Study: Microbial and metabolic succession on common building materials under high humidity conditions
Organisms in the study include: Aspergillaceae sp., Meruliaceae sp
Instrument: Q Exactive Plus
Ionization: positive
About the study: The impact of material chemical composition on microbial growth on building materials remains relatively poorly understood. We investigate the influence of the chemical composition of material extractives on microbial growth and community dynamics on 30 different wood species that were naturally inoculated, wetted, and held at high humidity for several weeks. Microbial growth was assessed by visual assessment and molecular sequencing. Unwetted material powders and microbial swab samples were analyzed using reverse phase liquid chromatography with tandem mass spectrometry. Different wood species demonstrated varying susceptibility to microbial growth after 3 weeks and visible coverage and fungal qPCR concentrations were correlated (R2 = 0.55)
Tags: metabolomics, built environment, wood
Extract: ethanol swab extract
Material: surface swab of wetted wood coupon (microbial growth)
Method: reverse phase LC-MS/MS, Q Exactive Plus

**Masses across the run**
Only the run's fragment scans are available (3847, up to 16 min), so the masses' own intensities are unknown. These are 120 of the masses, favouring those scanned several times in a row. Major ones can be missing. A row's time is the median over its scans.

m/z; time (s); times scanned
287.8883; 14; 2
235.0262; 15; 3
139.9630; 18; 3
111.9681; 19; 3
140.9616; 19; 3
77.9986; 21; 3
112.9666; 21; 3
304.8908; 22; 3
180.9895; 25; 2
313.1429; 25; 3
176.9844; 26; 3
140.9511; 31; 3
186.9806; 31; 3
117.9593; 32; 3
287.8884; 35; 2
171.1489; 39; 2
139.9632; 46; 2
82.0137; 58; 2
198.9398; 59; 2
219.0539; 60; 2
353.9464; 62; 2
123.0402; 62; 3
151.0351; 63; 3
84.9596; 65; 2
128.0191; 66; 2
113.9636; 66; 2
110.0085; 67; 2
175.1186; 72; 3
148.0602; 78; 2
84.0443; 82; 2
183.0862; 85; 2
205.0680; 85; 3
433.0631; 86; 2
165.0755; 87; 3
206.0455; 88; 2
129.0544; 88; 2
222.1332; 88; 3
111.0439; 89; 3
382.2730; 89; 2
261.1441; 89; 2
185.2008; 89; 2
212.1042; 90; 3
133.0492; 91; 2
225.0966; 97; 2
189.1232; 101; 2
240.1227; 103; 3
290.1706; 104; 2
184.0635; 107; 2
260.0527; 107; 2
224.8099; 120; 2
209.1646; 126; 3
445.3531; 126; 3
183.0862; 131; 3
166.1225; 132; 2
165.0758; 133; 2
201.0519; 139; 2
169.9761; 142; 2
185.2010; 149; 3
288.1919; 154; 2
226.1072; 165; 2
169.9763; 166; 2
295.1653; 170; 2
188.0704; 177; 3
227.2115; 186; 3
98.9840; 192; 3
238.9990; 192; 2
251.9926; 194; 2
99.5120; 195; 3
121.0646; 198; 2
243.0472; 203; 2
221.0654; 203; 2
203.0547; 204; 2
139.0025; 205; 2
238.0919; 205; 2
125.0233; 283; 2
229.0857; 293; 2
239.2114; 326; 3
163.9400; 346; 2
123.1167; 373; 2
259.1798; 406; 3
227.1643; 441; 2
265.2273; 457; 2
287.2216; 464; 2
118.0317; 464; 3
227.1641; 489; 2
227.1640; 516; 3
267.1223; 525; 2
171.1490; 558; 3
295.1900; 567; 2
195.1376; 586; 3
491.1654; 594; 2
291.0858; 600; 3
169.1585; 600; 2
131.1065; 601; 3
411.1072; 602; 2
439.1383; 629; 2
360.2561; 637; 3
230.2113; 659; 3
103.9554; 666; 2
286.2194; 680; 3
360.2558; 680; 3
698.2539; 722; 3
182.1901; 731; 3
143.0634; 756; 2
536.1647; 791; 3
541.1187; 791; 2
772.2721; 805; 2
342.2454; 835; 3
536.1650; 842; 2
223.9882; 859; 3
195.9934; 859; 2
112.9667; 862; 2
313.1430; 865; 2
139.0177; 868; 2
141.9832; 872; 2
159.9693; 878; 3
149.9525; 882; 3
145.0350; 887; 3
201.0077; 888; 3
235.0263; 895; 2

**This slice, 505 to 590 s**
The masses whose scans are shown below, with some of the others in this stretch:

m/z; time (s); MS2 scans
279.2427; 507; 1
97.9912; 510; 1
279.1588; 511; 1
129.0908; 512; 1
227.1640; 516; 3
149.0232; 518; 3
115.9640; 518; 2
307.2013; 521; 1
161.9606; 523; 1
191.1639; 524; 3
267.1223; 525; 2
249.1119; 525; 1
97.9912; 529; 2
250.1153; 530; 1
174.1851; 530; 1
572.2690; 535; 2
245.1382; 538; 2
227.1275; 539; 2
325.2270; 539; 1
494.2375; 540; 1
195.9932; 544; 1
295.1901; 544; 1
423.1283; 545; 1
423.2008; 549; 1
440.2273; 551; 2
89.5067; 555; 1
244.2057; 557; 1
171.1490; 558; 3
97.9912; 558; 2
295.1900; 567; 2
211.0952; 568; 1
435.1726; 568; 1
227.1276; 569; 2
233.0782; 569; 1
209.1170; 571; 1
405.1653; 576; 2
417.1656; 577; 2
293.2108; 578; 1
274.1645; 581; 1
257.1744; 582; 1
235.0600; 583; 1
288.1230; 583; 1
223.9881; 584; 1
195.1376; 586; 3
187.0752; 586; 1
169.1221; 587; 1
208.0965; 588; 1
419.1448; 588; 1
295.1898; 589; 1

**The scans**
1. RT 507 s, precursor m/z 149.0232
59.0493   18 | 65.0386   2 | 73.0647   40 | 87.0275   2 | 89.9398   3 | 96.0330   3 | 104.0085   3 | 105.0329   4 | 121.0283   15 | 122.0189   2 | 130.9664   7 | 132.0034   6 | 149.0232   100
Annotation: Tentative composition C8H5O3+. Possibly formed in the source.

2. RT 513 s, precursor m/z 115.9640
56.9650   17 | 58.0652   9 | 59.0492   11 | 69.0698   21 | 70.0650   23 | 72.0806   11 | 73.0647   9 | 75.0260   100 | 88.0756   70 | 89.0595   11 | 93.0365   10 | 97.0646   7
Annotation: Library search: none. Formula: undetermined.

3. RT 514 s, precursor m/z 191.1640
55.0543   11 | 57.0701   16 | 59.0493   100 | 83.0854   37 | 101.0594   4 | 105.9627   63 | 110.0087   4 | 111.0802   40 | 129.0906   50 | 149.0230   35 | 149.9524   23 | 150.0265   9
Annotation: C10H23O3+; most likely C10H22O3 as [M+H]+. No structure assigned. (p = 0.88). Class: Organooxygen compounds.
Structure candidates for C10H22O3 [M+H]+, most likely first: 1-(1-butoxypropan-2-yloxy)propan-2-ol, CCCCOCC(C)OCC(C)O 0.20; 2-(2-butoxypropoxy)propan-1-ol, CCCCOC(C)COC(C)CO 0.04; not listed 0.76
Annotated peaks: 129.0906 C7H13O2+; 111.0802 C7H11O+; 101.0594 C5H9O2+; 83.0854 C6H11+; 59.0493 C3H7O+ (C7H16O2 lost); 57.0701 C4H9+ (C6H14O3 lost); 55.0543 C4H7+

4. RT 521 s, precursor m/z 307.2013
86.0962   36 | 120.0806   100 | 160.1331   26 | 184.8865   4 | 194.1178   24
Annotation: C17H27N2O3+; most likely C17H26N2O3 as [M+H]+. No structure assigned. (p = 0.98).
Annotated peaks: 194.1178 C11H16NO2+ (C6H11NO lost); 160.1331 C8H18NO2+ (C9H9NO lost); 120.0806 C8H10N+ (C9H17NO3 lost); 86.0962 C5H12N+

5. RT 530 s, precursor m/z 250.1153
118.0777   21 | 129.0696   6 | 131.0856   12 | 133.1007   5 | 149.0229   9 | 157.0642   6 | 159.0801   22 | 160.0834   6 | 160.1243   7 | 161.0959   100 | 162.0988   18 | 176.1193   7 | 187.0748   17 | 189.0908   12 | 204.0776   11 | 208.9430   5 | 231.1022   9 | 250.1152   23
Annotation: Ion formula C14H17O4+; adduct and structure open. The selected precursor is its M+1 isotope peak. (p = 0.94)

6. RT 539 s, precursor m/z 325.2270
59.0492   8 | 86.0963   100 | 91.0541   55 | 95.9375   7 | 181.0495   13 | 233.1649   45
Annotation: Ion formula C21H29N2O+; adduct and structure open. (p = 1.00). Class: Carboxylic acids and derivatives.
Annotated peaks: 233.1649 C14H21N2O+ (C7H8 lost); 91.0541 C7H7+; 86.0963 C5H12N+; 59.0492 C3H7O+

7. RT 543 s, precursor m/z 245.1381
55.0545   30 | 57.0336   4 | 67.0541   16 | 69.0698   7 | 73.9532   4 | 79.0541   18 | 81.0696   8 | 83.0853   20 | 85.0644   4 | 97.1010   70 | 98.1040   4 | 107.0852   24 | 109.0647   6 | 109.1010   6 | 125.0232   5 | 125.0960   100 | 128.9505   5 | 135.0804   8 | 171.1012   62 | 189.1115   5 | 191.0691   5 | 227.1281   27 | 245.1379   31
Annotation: Ion formula C12H21O5+; adduct and structure open. (p = 1.00).
Annotated peaks: 245.1379 precursor; 227.1281 C12H19O4+ (H2O lost); 189.1115 C9H17O4+ (C3H4O lost); 171.1012 C9H15O3+ (C3H6O2 lost); 135.0804 C9H11O+; 125.0960 C8H13O+ (C4H8O4 lost); 125.0232 C6H5O3+; 109.1010 C8H13+ (C4H8O5 lost); 109.0647 C7H9O+ (C5H12O4 lost); 107.0852 C8H11+ (C4H10O5 lost); 97.1010 C7H13+ (C5H8O5 lost); 85.0644 C5H9O+ (C7H12O4 lost); 83.0853 C6H11+ (C6H10O5 lost); 81.0696 C6H9+ (C6H12O5 lost); 79.0541 C6H7+ (C6H14O5 lost); 69.0698 C5H9+ (C7H12O5 lost); 67.0541 C5H7+ (C7H14O5 lost); 57.0336 C3H5O+ (C9H16O4 lost); 55.0545 C4H7+ (C8H14O5 lost)

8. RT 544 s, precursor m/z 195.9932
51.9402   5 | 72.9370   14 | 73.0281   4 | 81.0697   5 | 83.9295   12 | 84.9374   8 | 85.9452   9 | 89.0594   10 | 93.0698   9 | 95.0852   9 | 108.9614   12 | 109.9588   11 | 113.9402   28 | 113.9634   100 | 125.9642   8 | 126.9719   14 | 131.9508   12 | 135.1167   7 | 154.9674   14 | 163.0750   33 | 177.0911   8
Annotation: Reads as inorganic or metal-containing ion. (p = 0.80)

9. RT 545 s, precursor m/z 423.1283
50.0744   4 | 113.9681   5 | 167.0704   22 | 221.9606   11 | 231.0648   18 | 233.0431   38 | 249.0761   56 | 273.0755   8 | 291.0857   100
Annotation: C20H23O10+; most likely C20H22O10 as [M+H]+. No structure assigned. (p = 0.99).
Annotated peaks: 291.0857 C15H15O6+ (C5H8O4 lost); 273.0755 C15H13O5+ (C5H10O5 lost); 249.0761 C13H13O5+ (C7H10O5 lost); 233.0431 C12H9O5+ (C8H14O5 lost); 231.0648 C13H11O4+ (C7H12O6 lost); 167.0704 C9H11O3+

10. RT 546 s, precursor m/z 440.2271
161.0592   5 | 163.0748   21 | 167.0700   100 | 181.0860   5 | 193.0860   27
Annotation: C22H34NO8+; most likely C22H30O8 as [M+NH4]+. No structure assigned. (p = 0.99).
Structure candidates for C22H30O8 [M+NH4]+, most likely first: 5,5'-Dimethoxysecoisolariciresinol, COc1cc(CC(CO)C(CO)Cc2cc(OC)c(O)c(OC)c2)cc(OC)c1O 0.34; COc1cc(CC(O)C(O)CC(O)CCc2cc(OC)c(O)c(OC)c2)ccc1O 0.05; not listed 0.61
Annotated peaks: 193.0860 C11H13O3+; 181.0860 C10H13O3+; 167.0700 C9H11O3+; 163.0748 C10H11O2+; 161.0592 C10H9O2+

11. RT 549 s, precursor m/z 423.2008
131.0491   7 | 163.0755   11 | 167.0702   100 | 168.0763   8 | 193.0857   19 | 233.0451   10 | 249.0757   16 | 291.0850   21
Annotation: Comes out with scan 10, and together they fit one molecule, C22H30O8, as [M+NH4]+ there and [M+H]+ here. Tentatively 5,5'-Dimethoxysecoisolariciresinol, COc1cc(CC(CO)C(CO)Cc2cc(OC)c(O)c(OC)c2)cc(OC)c1O (C22H30O8, [M+H]+). (p = 0.52).
Structure candidates for C22H30O8 [M+H]+, most likely first: 5,5'-Dimethoxysecoisolariciresinol, COc1cc(CC(CO)C(CO)Cc2cc(OC)c(O)c(OC)c2)cc(OC)c1O 0.52; COc1cc(CC(O)C(O)CC(O)CCc2cc(OC)c(O)c(OC)c2)ccc1O 0.04; not listed 0.44
Annotated peaks: 291.0850 C15H15O6+ (C7H16O2 lost); 249.0757 C13H13O5+ (C9H18O3 lost); 233.0451 C12H9O5+ (C10H22O3 lost); 193.0857 C11H13O3+; 167.0702 C9H11O3+; 163.0755 C10H11O2+; 131.0491 C9H7O+

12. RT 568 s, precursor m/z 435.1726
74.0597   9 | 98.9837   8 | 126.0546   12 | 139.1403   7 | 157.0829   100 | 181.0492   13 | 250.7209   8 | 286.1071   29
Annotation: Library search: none. Candidate ion formulas, none certain: C19H28N2NaO8+, score 0.13. Fragments with one fitting formula: 126.0546 C6H8NO2+, 74.0597 C3H8NO+.

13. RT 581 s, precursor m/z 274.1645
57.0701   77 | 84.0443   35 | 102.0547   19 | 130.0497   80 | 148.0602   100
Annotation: C13H24NO5+; most likely C13H23NO5 as [M+H]+. No structure assigned. (p = 0.99). Class: Carboxylic acids and derivatives.
Structure candidates for C13H23NO5 [M+H]+, most likely first: 2-(2-propylpentanoylamino)pentanedioic acid, CCCC(CCC)C(=O)NC(CCC(=O)O)C(=O)O 0.23; 2-(2-ethylhexanoylamino)pentanedioic acid, CCCCC(CC)C(=O)NC(CCC(=O)O)C(=O)O 0.06; Glu-C8:0, CCCCCCCC(=O)NC(CCC(=O)O)C(=O)O 0.04; not listed 0.67
Annotated peaks: 148.0602 C5H10NO4+ (C8H14O lost); 130.0497 C5H8NO3+ (C8H16O2 lost); 102.0547 C4H8NO2+ (C9H16O3 lost); 84.0443 C4H6NO+ (C9H18O4 lost); 57.0701 C4H9+

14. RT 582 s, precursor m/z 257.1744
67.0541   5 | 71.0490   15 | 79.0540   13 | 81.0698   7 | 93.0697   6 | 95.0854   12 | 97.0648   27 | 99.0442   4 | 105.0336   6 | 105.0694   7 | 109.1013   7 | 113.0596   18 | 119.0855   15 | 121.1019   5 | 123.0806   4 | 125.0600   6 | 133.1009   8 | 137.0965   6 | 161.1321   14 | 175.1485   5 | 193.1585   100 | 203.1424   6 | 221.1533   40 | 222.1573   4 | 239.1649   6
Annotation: Ion formula C14H25O4+; adduct and structure open. (p = 1.00).
Annotated peaks: 221.1533 C14H21O2+ (2 H2O lost); 203.1424 C14H19O+ (3 H2O lost); 193.1585 C13H21O+ (CH2O2 + H2O lost); 175.1485 C13H19+; 161.1321 C12H17+; 137.0965 C9H13O+ (C5H12O3 lost); 133.1009 C10H13+; 125.0600 C7H9O2+ (C7H16O2 lost); 123.0806 C8H11O+ (C6H14O3 lost); 121.1019 C9H13+ (C5H12O4 lost); 119.0855 C9H11+; 113.0596 C6H9O2+ (C8H16O2 lost); 109.1013 C8H13+ (C6H12O4 lost); 105.0694 C8H9+; 105.0336 C7H5O+; 99.0442 C5H7O2+ (C9H18O2 lost); 97.0648 C6H9O+ (C8H16O3 lost); 95.0854 C7H11+ (C7H14O4 lost); 93.0697 C7H9+ (C7H16O4 lost); 81.0698 C6H9+ (C8H16O4 lost); 79.0540 C6H7+ (C8H18O4 lost); 71.0490 C4H7O+ (C10H18O3 lost); 67.0541 C5H7+ (C9H18O4 lost)

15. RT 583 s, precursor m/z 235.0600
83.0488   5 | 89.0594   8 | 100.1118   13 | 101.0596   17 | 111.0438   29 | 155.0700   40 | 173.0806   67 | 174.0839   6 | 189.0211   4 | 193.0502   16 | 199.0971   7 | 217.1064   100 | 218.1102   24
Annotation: C12H11O5+; most likely C12H10O5 as [M+H]+. No structure assigned. Much of the strong signal is not assigned to this ion.

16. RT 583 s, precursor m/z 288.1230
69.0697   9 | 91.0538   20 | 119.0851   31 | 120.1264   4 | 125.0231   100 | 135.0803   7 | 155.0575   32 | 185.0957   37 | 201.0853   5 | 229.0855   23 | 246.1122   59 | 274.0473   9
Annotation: Putatively Pyrophen (C16H17NO4, [M+H]+): O=c1cc(OC)cc(C(Cc2ccccc2)NC(C)=O)o1.
Annotated peaks: 246.1122 C14H16NO3+ (C2H2O lost); 229.0855 C14H13O3+ from *C(Cc1ccccc1)c1cc(OC)cc(=O)o1; 185.0957 C13H13O+ (C3H5NO3 lost); 155.0575 C7H9NO3+•; 125.0231 C6H5O3+ from *c1cc(OC)cc(=O)o1; 91.0538 C7H7+ benzyl/tropylium

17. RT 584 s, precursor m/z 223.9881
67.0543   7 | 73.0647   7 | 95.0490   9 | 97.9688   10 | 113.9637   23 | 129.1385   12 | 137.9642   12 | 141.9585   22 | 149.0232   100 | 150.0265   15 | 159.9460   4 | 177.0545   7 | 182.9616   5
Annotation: Reads as inorganic or metal-containing ion. (p = 0.80)

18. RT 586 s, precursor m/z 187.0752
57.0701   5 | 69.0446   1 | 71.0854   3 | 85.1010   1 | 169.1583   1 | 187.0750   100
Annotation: Ion formula C12H11O2+; adduct and structure open. This ion alone may not settle the call.

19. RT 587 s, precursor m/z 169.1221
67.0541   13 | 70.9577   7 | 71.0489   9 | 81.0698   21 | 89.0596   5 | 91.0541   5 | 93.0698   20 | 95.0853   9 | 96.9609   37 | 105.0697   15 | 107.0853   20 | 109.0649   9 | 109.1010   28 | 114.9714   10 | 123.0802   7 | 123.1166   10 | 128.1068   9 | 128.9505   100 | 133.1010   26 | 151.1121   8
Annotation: C10H17O2+; most likely C10H16O2 as [M+H]+. No structure assigned. (p = 0.93).
Annotated peaks: 151.1121 C10H15O+ (H2O lost); 133.1010 C10H13+ (2 H2O lost); 123.1166 C9H15+ (CH2O2 lost); 123.0802 C8H11O+ (C2H6O lost); 109.1010 C8H13+ (C2H4O2 lost); 109.0649 C7H9O+ (C3H8O lost); 107.0853 C8H11+ (C2H6O2 lost); 105.0697 C8H9+; 95.0853 C7H11+ (C3H6O2 lost); 93.0698 C7H9+ (C3H8O2 lost); 91.0541 C7H7+; 81.0698 C6H9+ (C4H8O2 lost); 71.0489 C4H7O+ (C6H10O lost); 67.0541 C5H7+ (C5H10O2 lost)

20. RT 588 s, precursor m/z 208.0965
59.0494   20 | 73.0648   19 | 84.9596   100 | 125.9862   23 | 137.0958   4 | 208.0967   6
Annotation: Tentative composition C11H14NO3+. This ion alone may not settle the call. Much of the strong signal is not assigned to this ion.

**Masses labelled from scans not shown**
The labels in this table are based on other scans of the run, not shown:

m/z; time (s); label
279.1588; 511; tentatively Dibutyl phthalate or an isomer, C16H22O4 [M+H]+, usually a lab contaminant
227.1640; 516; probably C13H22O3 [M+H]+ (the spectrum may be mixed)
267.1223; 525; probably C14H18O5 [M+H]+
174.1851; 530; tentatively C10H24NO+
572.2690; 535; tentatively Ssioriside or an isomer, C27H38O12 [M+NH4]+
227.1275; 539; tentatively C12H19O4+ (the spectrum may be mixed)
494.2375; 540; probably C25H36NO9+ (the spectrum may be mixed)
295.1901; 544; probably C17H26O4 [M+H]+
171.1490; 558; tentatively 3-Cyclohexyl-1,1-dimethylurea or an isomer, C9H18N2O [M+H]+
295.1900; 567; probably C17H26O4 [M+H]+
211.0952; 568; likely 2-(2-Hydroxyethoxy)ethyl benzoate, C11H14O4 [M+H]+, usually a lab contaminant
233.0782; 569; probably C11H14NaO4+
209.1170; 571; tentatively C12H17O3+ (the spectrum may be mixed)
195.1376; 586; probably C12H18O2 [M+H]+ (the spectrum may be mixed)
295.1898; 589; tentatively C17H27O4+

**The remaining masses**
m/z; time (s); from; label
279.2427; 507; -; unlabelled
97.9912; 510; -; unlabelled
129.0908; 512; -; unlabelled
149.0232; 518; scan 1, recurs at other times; tentatively C8H5O3+ (perhaps background, or a peak's tail)
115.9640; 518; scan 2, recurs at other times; unlabelled (perhaps background, or a peak's tail)
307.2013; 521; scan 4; probably C17H26N2O3 [M+H]+
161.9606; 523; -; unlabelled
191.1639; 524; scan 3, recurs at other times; probably C10H22O3 [M+H]+ (perhaps background, or a peak's tail)
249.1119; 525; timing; probably [M+H-H2O]+ of the molecule that gives 267.1223 (C14H18O5)
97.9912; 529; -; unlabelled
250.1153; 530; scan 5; perhaps an isotope peak of C14H17O4+
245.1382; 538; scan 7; C12H21O5+
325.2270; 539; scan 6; C21H29N2O+
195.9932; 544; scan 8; probably an inorganic or metal-containing ion
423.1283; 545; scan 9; probably C20H22O10 [M+H]+
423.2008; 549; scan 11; tentatively 5,5'-Dimethoxysecoisolariciresinol, C22H30O8 [M+H]+
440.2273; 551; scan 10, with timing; probably [M+NH4]+ of the molecule that gives 423.2008 (tentatively 5,5'-Dimethoxysecoisolariciresinol)
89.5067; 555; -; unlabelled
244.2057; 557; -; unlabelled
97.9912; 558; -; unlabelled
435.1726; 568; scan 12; unlabelled
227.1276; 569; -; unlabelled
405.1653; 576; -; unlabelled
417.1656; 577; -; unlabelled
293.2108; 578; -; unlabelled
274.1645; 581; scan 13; probably C13H23NO5 [M+H]+
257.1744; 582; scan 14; C14H25O4+
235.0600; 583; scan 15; probably C12H10O5 [M+H]+ (the spectrum may be mixed)
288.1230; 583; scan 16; putatively Pyrophen, C16H17NO4 [M+H]+
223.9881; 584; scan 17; probably an inorganic or metal-containing ion
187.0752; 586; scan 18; probably C12H11O2+
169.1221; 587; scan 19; probably C10H16O2 [M+H]+
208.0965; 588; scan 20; tentatively C11H14NO3+ (the spectrum may be mixed)
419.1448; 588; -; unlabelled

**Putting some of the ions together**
- At 525 s, 2 masses probably come from one molecule, C14H18O5: 267.1223 [M+H]+ and 249.1119 [M+H-H2O]+.
- At 549 s, 2 masses probably come from one molecule, tentatively 5,5'-Dimethoxysecoisolariciresinol (C22H30O8): 423.2008 [M+H]+ and 440.2273 [M+NH4]+.